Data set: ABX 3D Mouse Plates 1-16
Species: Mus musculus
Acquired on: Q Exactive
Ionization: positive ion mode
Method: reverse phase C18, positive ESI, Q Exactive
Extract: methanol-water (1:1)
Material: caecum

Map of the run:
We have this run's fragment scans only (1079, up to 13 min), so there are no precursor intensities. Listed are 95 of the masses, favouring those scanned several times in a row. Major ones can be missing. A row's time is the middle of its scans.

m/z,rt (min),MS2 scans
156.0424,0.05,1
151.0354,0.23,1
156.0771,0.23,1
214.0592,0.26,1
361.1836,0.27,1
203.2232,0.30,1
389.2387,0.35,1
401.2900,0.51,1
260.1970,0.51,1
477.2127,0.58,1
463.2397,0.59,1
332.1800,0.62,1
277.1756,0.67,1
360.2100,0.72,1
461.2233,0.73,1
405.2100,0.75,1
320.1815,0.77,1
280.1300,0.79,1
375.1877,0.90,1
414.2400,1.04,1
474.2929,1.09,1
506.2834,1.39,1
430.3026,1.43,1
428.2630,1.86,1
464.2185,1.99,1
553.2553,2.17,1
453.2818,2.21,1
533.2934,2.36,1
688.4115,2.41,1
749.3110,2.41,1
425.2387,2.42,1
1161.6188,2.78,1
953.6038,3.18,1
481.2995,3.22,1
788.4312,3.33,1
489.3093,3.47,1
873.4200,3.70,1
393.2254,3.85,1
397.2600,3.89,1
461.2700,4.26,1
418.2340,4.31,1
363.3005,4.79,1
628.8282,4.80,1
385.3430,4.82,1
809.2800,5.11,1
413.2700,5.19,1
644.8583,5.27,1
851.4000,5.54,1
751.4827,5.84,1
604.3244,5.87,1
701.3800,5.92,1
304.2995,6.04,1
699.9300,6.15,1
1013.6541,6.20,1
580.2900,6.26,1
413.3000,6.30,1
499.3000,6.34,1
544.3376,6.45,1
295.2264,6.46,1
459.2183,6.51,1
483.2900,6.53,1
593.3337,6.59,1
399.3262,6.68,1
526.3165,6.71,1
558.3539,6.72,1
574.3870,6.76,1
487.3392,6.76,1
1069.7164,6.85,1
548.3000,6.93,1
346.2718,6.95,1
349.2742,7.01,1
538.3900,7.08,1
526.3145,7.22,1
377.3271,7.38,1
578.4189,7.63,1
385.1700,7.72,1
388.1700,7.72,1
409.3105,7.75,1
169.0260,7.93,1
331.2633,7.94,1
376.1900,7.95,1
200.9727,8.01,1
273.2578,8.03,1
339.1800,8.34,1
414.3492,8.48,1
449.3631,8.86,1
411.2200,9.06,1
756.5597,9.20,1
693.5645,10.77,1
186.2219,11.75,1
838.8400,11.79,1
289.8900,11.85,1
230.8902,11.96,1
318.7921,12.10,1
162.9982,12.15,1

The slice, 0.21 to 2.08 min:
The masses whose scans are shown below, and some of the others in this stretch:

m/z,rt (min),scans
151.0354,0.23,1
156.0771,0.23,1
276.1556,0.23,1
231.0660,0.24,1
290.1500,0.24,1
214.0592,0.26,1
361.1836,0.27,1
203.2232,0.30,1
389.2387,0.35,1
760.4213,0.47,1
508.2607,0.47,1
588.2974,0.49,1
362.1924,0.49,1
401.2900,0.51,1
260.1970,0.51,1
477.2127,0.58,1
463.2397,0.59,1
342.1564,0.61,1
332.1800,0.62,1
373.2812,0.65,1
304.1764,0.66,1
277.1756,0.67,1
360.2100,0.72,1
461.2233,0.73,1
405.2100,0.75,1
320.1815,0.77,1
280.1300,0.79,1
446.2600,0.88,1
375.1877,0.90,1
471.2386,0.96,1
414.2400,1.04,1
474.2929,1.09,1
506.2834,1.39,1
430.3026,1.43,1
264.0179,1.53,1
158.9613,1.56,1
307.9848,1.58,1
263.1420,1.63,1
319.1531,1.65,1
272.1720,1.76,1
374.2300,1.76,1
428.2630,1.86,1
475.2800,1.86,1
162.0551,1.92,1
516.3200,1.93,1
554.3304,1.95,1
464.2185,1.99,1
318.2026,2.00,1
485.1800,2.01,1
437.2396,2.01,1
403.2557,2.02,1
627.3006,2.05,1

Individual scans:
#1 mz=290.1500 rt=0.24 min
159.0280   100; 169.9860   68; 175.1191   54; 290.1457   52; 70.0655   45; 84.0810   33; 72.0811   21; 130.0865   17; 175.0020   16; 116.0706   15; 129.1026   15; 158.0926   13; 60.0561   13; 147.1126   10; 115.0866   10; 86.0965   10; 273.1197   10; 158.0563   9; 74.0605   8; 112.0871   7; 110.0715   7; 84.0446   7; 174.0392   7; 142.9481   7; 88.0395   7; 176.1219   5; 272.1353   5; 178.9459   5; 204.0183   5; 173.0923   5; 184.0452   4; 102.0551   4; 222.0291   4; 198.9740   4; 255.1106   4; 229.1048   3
By mass alone: 158.0926 C6H12N3O2+, 130.0865 C6H12NO2+, 129.1026 C6H13N2O+, 116.0706 C5H10NO2+, 115.0866 C5H11N2O+, 112.0871 C5H10N3+, 110.0715 C5H8N3+, 88.0395 C3H6NO2+, 86.0965 C5H12N+, 84.0810 C5H10N+, 84.0446 C4H6NO+, 74.0605 C3H8NO+, 72.0811 C4H10N+, 70.0655 C4H8N+.

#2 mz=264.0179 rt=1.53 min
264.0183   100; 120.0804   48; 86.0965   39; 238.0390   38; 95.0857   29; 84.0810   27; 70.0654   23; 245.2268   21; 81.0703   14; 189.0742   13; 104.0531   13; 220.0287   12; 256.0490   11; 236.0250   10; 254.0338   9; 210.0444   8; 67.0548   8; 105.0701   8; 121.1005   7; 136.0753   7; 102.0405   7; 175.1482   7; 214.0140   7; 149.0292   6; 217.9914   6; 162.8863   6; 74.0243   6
Losses from the precursor: CO2 to 220.0287. By mass alone: 81.0703 C6H9+, 74.0243 C2H4NO2+, 70.0654 C4H8N+, 67.0548 C5H7+.

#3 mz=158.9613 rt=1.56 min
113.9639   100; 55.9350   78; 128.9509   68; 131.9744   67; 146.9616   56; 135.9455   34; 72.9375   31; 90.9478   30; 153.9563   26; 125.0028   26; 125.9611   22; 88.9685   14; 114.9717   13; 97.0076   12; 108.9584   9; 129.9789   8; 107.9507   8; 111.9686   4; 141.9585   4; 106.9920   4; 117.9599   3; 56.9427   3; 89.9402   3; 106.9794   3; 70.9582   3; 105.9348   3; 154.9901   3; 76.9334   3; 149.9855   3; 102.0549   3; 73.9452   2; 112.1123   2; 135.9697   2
Likely salt cluster ion. (p = 0.80)

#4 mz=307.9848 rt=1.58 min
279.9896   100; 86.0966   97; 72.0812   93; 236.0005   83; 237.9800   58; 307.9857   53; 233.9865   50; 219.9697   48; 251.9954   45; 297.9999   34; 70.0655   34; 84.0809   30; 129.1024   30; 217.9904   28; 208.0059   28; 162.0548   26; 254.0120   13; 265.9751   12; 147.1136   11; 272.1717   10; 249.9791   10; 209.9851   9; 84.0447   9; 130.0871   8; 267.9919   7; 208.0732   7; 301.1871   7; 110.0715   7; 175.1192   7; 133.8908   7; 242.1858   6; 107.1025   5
Likely iron adduct ion: FeC11H10NO6+. (p = 0.86)

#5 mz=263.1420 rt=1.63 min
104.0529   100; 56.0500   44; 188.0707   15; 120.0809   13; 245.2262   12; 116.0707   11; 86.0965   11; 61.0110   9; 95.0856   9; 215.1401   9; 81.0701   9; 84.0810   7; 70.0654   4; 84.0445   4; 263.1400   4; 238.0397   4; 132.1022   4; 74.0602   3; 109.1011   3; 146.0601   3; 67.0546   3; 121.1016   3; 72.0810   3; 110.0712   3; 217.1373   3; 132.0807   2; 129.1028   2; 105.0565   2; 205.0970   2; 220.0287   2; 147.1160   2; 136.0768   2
C11H23N2O3S+; most likely C11H22N2O3S as [M+H]+. No structure assigned. (p = 0.94).
Peak assignments:
  263.1400 C11H23N2O3S+ precursor
  215.1401 C10H19N2O3+ (loss of CH4S)
  120.0809 C8H10N+
  116.0707 C5H10NO2+
  104.0529 C4H10NS+
  95.0856 C7H11+
  86.0965 C5H12N+
  84.0810 C5H10N+
  84.0445 C4H6NO+
  81.0701 C6H9+
  70.0654 C4H8N+
  61.0110 C2H5S+
  56.0500 C3H6N+

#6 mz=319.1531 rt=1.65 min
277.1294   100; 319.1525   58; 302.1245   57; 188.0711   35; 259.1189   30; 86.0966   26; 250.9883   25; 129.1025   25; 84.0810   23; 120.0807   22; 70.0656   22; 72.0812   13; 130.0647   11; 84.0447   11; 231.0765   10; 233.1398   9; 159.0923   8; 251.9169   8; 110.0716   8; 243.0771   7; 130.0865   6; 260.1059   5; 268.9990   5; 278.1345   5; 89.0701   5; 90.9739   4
By mass alone: 159.0923 C10H11N2+, 130.0865 C6H12NO2+, 130.0647 C9H8N+, 129.1025 C6H13N2O+, 120.0807 C8H10N+, 110.0716 C5H8N3+, 86.0966 C5H12N+, 84.0810 C5H10N+, 84.0447 C4H6NO+, 72.0812 C4H10N+, 70.0656 C4H8N+.

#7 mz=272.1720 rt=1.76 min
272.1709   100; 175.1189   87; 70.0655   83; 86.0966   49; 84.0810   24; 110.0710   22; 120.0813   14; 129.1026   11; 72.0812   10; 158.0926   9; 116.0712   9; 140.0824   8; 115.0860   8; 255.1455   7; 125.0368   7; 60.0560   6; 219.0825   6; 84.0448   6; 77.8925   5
C11H22N5O3+; most likely C11H21N5O3 as [M+H]+. No structure assigned. This scan alone may not settle the call. (p = 0.84).
Peak assignments:
  272.1709 C11H22N5O3+ precursor
  255.1455 C11H19N4O3+ (loss of NH3)
  175.1189 C6H15N4O2+ (loss of C5H7NO)
  158.0926 C6H12N3O2+
  140.0824 C6H10N3O+
  129.1026 C6H13N2O+
  120.0813 C8H10N+
  116.0712 C5H10NO2+
  115.0860 C5H11N2O+
  110.0710 C5H8N3+
  86.0966 C5H12N+
  84.0810 C5H10N+
  84.0448 C4H6NO+
  72.0812 C4H10N+
  70.0655 C4H8N+
Candidates for C11H21N5O3 [M+H]+, with the chance of each:
  NC(N)=NCCCC(N)C(=O)OC(=O)C1CCCN1, p=0.14
  NC(N)=NCCCC(N)C(=O)N1CCCC1C(=O)O, p=0.06
  Prolylarginine, N=C(N)NCCCC(NC(=O)C1CCCN1)C(=O)O, p=0.03
  something else, p=0.77

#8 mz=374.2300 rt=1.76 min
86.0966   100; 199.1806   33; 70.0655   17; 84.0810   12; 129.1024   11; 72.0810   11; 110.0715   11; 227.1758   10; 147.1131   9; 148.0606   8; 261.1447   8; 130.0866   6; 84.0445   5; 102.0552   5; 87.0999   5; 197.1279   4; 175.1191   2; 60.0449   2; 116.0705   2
[M+H]+ of C17H31N3O6; a weak lead is Ile-Ile-Glu, CCC(C)C(N)C(=O)NC(C(=O)NC(CCC(=O)O)C(=O)O)C(C)CC or something close to it. (p = 0.51).
Peak assignments:
  261.1447 C11H21N2O5+
  227.1758 C12H23N2O2+
  199.1806 C11H23N2O+
  197.1279 C10H17N2O2+
  148.0606 C5H10NO4+
  147.1131 C6H15N2O2+
  130.0866 C6H12NO2+
  129.1024 C6H13N2O+
  110.0715 C5H8N3+
  102.0552 C4H8NO2+
  86.0966 C5H12N+
  84.0810 C5H10N+
  84.0445 C4H6NO+
  72.0810 C4H10N+
  70.0655 C4H8N+
Candidates for C17H31N3O6 [M+H]+, with the chance of each:
  Ile-Ile-Glu, CCC(C)C(N)C(=O)NC(C(=O)NC(CCC(=O)O)C(=O)O)C(C)CC, p=0.16
  Leu-Leu-Glu, CC(C)CC(N)C(=O)NC(CC(C)C)C(=O)NC(CCC(=O)O)C(=O)O, p=0.10
  Ile-Leu-Glu, CCC(C)C(N)C(=O)NC(CC(C)C)C(=O)NC(CCC(=O)O)C(=O)O, p=0.07
  Leu-Ile-Glu, CCC(C)C(NC(=O)C(N)CC(C)C)C(=O)NC(CCC(=O)O)C(=O)O, p=0.05
  something else, p=0.62

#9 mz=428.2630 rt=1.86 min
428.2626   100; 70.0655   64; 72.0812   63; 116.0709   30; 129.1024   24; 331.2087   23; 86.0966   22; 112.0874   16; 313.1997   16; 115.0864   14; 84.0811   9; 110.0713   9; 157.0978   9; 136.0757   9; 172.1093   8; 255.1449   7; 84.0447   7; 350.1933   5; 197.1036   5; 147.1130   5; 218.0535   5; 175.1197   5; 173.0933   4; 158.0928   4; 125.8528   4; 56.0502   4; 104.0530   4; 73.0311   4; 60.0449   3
C18H34N7O5+; most likely C18H33N7O5 as [M+H]+. No structure assigned. (p = 0.82).
Peak assignments:
  428.2626 C18H34N7O5+ precursor
  350.1933 C15H24N7O3+
  331.2087 C13H27N6O4+ (loss of C5H7NO)
  313.1997 C13H25N6O3+
  255.1449 C11H19N4O3+
  197.1036 C8H13N4O2+
  175.1197 C6H15N4O2+
  173.0933 C7H13N2O3+
  158.0928 C6H12N3O2+
  157.0978 C7H13N2O2+
  147.1130 C6H15N2O2+
  136.0757 C8H10NO+
  129.1024 C6H13N2O+
  116.0709 C5H10NO2+
  115.0864 C5H11N2O+
  112.0874 C5H10N3+
  110.0713 C5H8N3+
  86.0966 C5H12N+
  84.0811 C5H10N+
  84.0447 C4H6NO+
  72.0812 C4H10N+
  70.0655 C4H8N+
  60.0449 C2H6NO+
  56.0502 C3H6N+
Candidates for C18H33N7O5 [M+H]+, with the chance of each:
  CC(C)C(N)C(=O)NCC(=O)NC(CCCNC(=N)N)C(=O)N1CCCC1C(=O)O (in silico), p=0.10
  something else, p=0.90

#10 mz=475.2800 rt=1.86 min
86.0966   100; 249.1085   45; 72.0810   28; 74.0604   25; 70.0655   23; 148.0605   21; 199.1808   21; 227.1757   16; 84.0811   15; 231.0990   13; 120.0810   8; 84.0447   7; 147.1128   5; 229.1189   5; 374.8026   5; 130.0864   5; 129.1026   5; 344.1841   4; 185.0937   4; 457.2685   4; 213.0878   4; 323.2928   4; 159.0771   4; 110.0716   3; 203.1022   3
Ranked ion formulas (unconfirmed): C26H39N2O6+, score 0.75. Top candidate: [M+H]+ of C26H38N2O6. If C26H39N2O6+: assigned ions: 249.1085 C9H17N2O6+, 229.1189 C10H17N2O4+, 227.1757 C12H23N2O2+, 199.1808 C11H23N2O+, 148.0605 C5H10NO4+, 147.1128 C6H15N2O2+, 130.0864 C6H12NO2+, 129.1026 C6H13N2O+, 120.0810 C8H10N+, 86.0966 C5H12N+, 84.0811 C5H10N+, 84.0447 C4H6NO+, 74.0604 C3H8NO+, 72.0810 C4H10N+, 70.0655 C4H8N+.

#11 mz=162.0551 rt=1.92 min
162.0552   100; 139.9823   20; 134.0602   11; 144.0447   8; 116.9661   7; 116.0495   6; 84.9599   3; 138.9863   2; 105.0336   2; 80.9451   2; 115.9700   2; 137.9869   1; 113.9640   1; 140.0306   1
C9H8NO2+; most likely C9H7NO2 as [M+H]+. No structure assigned.

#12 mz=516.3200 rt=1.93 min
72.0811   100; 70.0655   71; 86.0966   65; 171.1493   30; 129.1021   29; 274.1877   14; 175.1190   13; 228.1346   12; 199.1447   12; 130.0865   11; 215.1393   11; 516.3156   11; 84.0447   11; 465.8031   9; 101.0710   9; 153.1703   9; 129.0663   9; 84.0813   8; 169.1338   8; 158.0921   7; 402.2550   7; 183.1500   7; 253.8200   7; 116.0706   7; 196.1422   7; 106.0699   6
By mass alone: 171.1493 C9H19N2O+, 169.1338 C9H17N2O+, 158.0921 C6H12N3O2+, 130.0865 C6H12NO2+, 129.0663 C5H9N2O2+, 116.0706 C5H10NO2+, 101.0710 C4H9N2O+, 86.0966 C5H12N+, 84.0813 C5H10N+, 84.0447 C4H6NO+, 72.0811 C4H10N+, 70.0655 C4H8N+.

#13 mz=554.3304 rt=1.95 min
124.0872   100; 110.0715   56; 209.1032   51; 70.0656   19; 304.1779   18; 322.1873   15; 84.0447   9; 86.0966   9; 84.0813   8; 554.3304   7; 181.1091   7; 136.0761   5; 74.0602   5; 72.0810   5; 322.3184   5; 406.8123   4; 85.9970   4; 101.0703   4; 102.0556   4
C25H44N7O7+; most likely C25H43N7O7 as [M+H]+. No structure assigned. (p = 0.76). Likely class: Polypeptides.
Peak assignments:
  554.3304 C25H44N7O7+ precursor
  304.1779 C15H22N5O2+
  181.1091 C8H13N4O+
  136.0761 C8H10NO+
  124.0872 C6H10N3+
  110.0715 C5H8N3+
  101.0703 C4H9N2O+
  86.0966 C5H12N+
  84.0813 C5H10N+
  84.0447 C4H6NO+
  74.0602 C3H8NO+
  72.0810 C4H10N+
  70.0656 C4H8N+

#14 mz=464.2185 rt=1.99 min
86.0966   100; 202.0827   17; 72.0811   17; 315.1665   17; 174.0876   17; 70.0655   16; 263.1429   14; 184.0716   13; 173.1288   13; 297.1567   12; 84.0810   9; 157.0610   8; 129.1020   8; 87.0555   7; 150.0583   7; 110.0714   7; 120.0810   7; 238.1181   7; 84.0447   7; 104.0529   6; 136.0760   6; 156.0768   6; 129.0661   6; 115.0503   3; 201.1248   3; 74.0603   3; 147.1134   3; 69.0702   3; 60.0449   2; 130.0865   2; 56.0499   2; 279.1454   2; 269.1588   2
C18H34N5O7S+; most likely C18H33N5O7S as [M+H]+. No structure assigned. (p = 0.85). Likely class: Polypeptides.
Peak assignments:
  315.1665 C13H23N4O5+
  297.1567 C13H21N4O4+
  263.1429 C11H23N2O3S+
  238.1181 C11H16N3O3+
  202.0827 C7H12N3O4+
  184.0716 C7H10N3O3+
  174.0876 C6H12N3O3+
  173.1288 C8H17N2O2+
  157.0610 C6H9N2O3+
  156.0768 C6H10N3O2+
  150.0583 C5H12NO2S+
  136.0760 C8H10NO+
  129.1020 C6H13N2O+
  129.0661 C5H9N2O2+
  120.0810 C8H10N+
  110.0714 C5H8N3+
  104.0529 C4H10NS+
  87.0555 C3H7N2O+
  86.0966 C5H12N+
  84.0810 C5H10N+
  84.0447 C4H6NO+
  72.0811 C4H10N+
  70.0655 C4H8N+
Candidates for C18H33N5O7S [M+H]+, with the chance of each:
  CCC(C)C(NC(=O)C(CO)NC(=O)C(N)CC(N)=O)C(=O)NC(CCSC)C(=O)O (in silico), p=0.10
  CSCCC(NC(=O)C(CC(C)C)NC(=O)C(CO)NC(=O)C(N)CC(N)=O)C(=O)O (in silico), p=0.06
  something else, p=0.84

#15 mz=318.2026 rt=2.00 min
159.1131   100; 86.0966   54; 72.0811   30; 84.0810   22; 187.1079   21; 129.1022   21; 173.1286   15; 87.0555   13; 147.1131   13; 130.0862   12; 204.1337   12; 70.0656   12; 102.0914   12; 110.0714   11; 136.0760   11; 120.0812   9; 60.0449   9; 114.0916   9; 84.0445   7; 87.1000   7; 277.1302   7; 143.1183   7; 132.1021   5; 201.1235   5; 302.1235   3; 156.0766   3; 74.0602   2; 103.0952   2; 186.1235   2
C14H28N3O5+; most likely C14H27N3O5 as [M+H]+. No structure assigned. (p = 0.94).
Peak assignments:
  204.1337 C8H18N3O3+
  201.1235 C9H17N2O3+
  187.1079 C8H15N2O3+
  173.1286 C8H17N2O2+
  159.1131 C7H15N2O2+
  147.1131 C6H15N2O2+
  143.1183 C7H15N2O+
  136.0760 C8H10NO+
  132.1021 C6H14NO2+
  130.0862 C6H12NO2+
  129.1022 C6H13N2O+
  120.0812 C8H10N+
  114.0916 C6H12NO+
  110.0714 C5H8N3+
  102.0914 C5H12NO+
  87.0555 C3H7N2O+
  86.0966 C5H12N+
  84.0810 C5H10N+
  84.0445 C4H6NO+
  72.0811 C4H10N+
  70.0656 C4H8N+
  60.0449 C2H6NO+
Candidates for C14H27N3O5 [M+H]+, with the chance of each:
  Ser-Val-Ile, CCC(C)C(NC(=O)C(NC(=O)C(N)CO)C(C)C)C(=O)O, p=0.20
  Ser-Val-Leu, CC(C)CC(NC(=O)C(NC(=O)C(N)CO)C(C)C)C(=O)O, p=0.15
  Ser-Leu-Val, CC(C)CC(NC(=O)C(N)CO)C(=O)NC(C(=O)O)C(C)C, p=0.07
  something else, p=0.58

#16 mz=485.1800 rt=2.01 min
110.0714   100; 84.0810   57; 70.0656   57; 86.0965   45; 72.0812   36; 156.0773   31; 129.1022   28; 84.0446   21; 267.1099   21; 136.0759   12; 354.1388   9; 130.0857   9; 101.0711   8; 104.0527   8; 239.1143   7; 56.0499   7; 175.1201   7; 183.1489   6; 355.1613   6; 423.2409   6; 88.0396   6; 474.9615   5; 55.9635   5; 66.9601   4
Tentative composition C22H30KN4O6+. This ion alone may not settle the call. (p = 0.66).
Peak assignments:
  355.1613 C15H23N4O6+
  267.1099 C11H15N4O4+
  239.1143 C10H15N4O3+
  183.1489 C10H19N2O+
  175.1201 C6H15N4O2+
  156.0773 C6H10N3O2+
  136.0759 C8H10NO+
  130.0857 C6H12NO2+
  129.1022 C6H13N2O+
  110.0714 C5H8N3+
  101.0711 C4H9N2O+
  88.0396 C3H6NO2+
  86.0965 C5H12N+
  84.0810 C5H10N+
  84.0446 C4H6NO+
  72.0812 C4H10N+
  70.0656 C4H8N+
  56.0499 C3H6N+

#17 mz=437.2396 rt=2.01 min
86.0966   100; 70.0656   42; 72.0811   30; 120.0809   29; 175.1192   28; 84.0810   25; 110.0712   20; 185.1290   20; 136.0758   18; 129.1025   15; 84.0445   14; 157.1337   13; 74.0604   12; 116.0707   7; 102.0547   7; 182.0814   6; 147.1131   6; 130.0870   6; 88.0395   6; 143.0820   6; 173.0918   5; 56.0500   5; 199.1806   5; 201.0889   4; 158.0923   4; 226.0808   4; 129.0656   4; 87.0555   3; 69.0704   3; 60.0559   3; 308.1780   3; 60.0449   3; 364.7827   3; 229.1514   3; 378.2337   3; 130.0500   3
C21H33N4O6+; most likely C21H32N4O6 as [M+H]+. No structure assigned. (p = 0.91). Likely class: Polypeptides. This scan alone may not settle the call.
Peak assignments:
  199.1806 C11H23N2O+
  185.1290 C9H17N2O2+
  182.0814 C9H12NO3+
  175.1192 C6H15N4O2+
  173.0918 C7H13N2O3+
  157.1337 C8H17N2O+
  147.1131 C6H15N2O2+
  143.0820 C6H11N2O2+
  136.0758 C8H10NO+
  130.0870 C6H12NO2+
  129.1025 C6H13N2O+
  120.0809 C8H10N+
  116.0707 C5H10NO2+
  110.0712 C5H8N3+
  102.0547 C4H8NO2+
  88.0395 C3H6NO2+
  86.0966 C5H12N+
  84.0810 C5H10N+
  84.0445 C4H6NO+
  74.0604 C3H8NO+
  72.0811 C4H10N+
  70.0656 C4H8N+
  56.0500 C3H6N+
Candidates for C21H32N4O6 [M+H]+, with the chance of each:
  CC(C)CC(NC(=O)C(N)Cc1ccccc1)C(=O)NC(C)C(=O)NC(CO)C(=O)O (in silico), p=0.12
  CCC(C)C(NC(=O)C(N)Cc1ccccc1)C(=O)NC(C)C(=O)NC(CO)C(=O)O (in silico), p=0.03
  something else, p=0.85

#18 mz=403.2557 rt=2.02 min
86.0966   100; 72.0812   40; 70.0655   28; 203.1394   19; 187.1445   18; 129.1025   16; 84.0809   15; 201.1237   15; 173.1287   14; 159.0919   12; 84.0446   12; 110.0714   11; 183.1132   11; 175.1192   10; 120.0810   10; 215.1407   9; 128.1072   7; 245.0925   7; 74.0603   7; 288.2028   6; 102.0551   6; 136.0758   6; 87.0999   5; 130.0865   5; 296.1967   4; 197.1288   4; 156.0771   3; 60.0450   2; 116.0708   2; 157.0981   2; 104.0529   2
C18H35N4O6+; most likely C18H34N4O6 as [M+H]+. No structure assigned. (p = 0.86).
Peak assignments:
  296.1967 C15H26N3O3+
  203.1394 C9H19N2O3+
  201.1237 C9H17N2O3+
  197.1288 C10H17N2O2+
  187.1445 C9H19N2O2+
  183.1132 C9H15N2O2+
  175.1192 C6H15N4O2+
  173.1287 C8H17N2O2+
  159.0919 C10H11N2+
  136.0758 C8H10NO+
  130.0865 C6H12NO2+
  129.1025 C6H13N2O+
  128.1072 C7H14NO+
  120.0810 C8H10N+
  110.0714 C5H8N3+
  102.0551 C4H8NO2+
  86.0966 C5H12N+
  84.0809 C5H10N+
  84.0446 C4H6NO+
  74.0603 C3H8NO+
  72.0812 C4H10N+
  70.0655 C4H8N+

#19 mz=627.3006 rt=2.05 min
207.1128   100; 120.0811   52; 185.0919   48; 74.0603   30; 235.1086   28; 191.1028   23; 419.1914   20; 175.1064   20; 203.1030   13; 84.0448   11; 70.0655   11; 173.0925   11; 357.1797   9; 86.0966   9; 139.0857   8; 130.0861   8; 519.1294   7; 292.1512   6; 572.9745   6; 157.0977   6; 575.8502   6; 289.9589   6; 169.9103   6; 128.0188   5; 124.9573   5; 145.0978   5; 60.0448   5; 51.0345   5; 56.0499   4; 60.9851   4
By mass alone: 173.0925 C7H13N2O3+, 157.0977 C7H13N2O2+, 145.0978 C6H13N2O2+, 120.0811 C8H10N+, 86.0966 C5H12N+, 84.0448 C4H6NO+, 74.0603 C3H8NO+, 70.0655 C4H8N+, 60.0448 C2H6NO+.

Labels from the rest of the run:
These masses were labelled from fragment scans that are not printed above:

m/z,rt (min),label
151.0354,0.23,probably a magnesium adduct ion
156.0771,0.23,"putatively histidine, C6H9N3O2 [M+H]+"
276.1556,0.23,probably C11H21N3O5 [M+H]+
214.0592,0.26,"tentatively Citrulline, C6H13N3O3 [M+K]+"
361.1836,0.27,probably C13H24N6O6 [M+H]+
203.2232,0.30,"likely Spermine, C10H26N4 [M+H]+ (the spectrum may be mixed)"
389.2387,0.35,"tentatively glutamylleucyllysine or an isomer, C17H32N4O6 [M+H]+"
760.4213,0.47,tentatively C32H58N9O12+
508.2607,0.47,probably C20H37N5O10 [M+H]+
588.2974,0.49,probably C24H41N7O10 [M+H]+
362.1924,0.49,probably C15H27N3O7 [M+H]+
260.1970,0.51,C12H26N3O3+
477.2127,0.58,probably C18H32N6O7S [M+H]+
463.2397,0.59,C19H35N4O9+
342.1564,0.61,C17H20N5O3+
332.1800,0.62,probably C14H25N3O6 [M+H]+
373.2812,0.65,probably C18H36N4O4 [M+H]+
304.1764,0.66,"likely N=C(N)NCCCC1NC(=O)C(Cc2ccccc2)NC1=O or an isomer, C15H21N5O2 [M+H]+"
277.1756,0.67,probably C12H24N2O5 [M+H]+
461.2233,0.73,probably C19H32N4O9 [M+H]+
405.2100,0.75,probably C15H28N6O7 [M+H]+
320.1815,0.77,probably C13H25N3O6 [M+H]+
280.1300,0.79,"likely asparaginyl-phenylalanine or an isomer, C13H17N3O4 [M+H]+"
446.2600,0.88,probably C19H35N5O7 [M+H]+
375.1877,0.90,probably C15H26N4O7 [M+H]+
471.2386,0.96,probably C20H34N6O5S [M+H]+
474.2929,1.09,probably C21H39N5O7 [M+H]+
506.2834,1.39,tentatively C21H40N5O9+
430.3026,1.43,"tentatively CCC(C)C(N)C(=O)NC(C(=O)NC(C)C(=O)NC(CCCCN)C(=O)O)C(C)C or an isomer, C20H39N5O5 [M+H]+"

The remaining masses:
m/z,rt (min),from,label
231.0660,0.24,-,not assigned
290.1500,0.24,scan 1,not assigned
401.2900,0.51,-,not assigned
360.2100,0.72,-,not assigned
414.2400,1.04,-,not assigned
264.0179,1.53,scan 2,not assigned
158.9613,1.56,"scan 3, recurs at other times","probably a salt cluster ion (perhaps background, or a peak's tail)"
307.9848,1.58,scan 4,probably an iron adduct ion
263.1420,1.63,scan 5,probably C11H22N2O3S [M+H]+
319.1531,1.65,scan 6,not assigned
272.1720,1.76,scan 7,probably C11H21N5O3 [M+H]+
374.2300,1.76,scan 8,"tentatively Ile-Ile-Glu or an isomer, C17H31N3O6 [M+H]+"
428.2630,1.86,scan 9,probably C18H33N7O5 [M+H]+
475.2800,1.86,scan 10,not assigned
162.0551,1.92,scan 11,probably C9H7NO2 [M+H]+
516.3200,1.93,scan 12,not assigned
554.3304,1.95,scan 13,probably C25H43N7O7 [M+H]+
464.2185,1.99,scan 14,probably C18H33N5O7S [M+H]+
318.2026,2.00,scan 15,probably C14H27N3O5 [M+H]+
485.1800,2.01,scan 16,tentatively C22H30KN4O6+
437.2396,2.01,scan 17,probably C21H32N4O6 [M+H]+
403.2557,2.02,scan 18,probably C18H34N4O6 [M+H]+
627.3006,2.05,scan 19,not assigned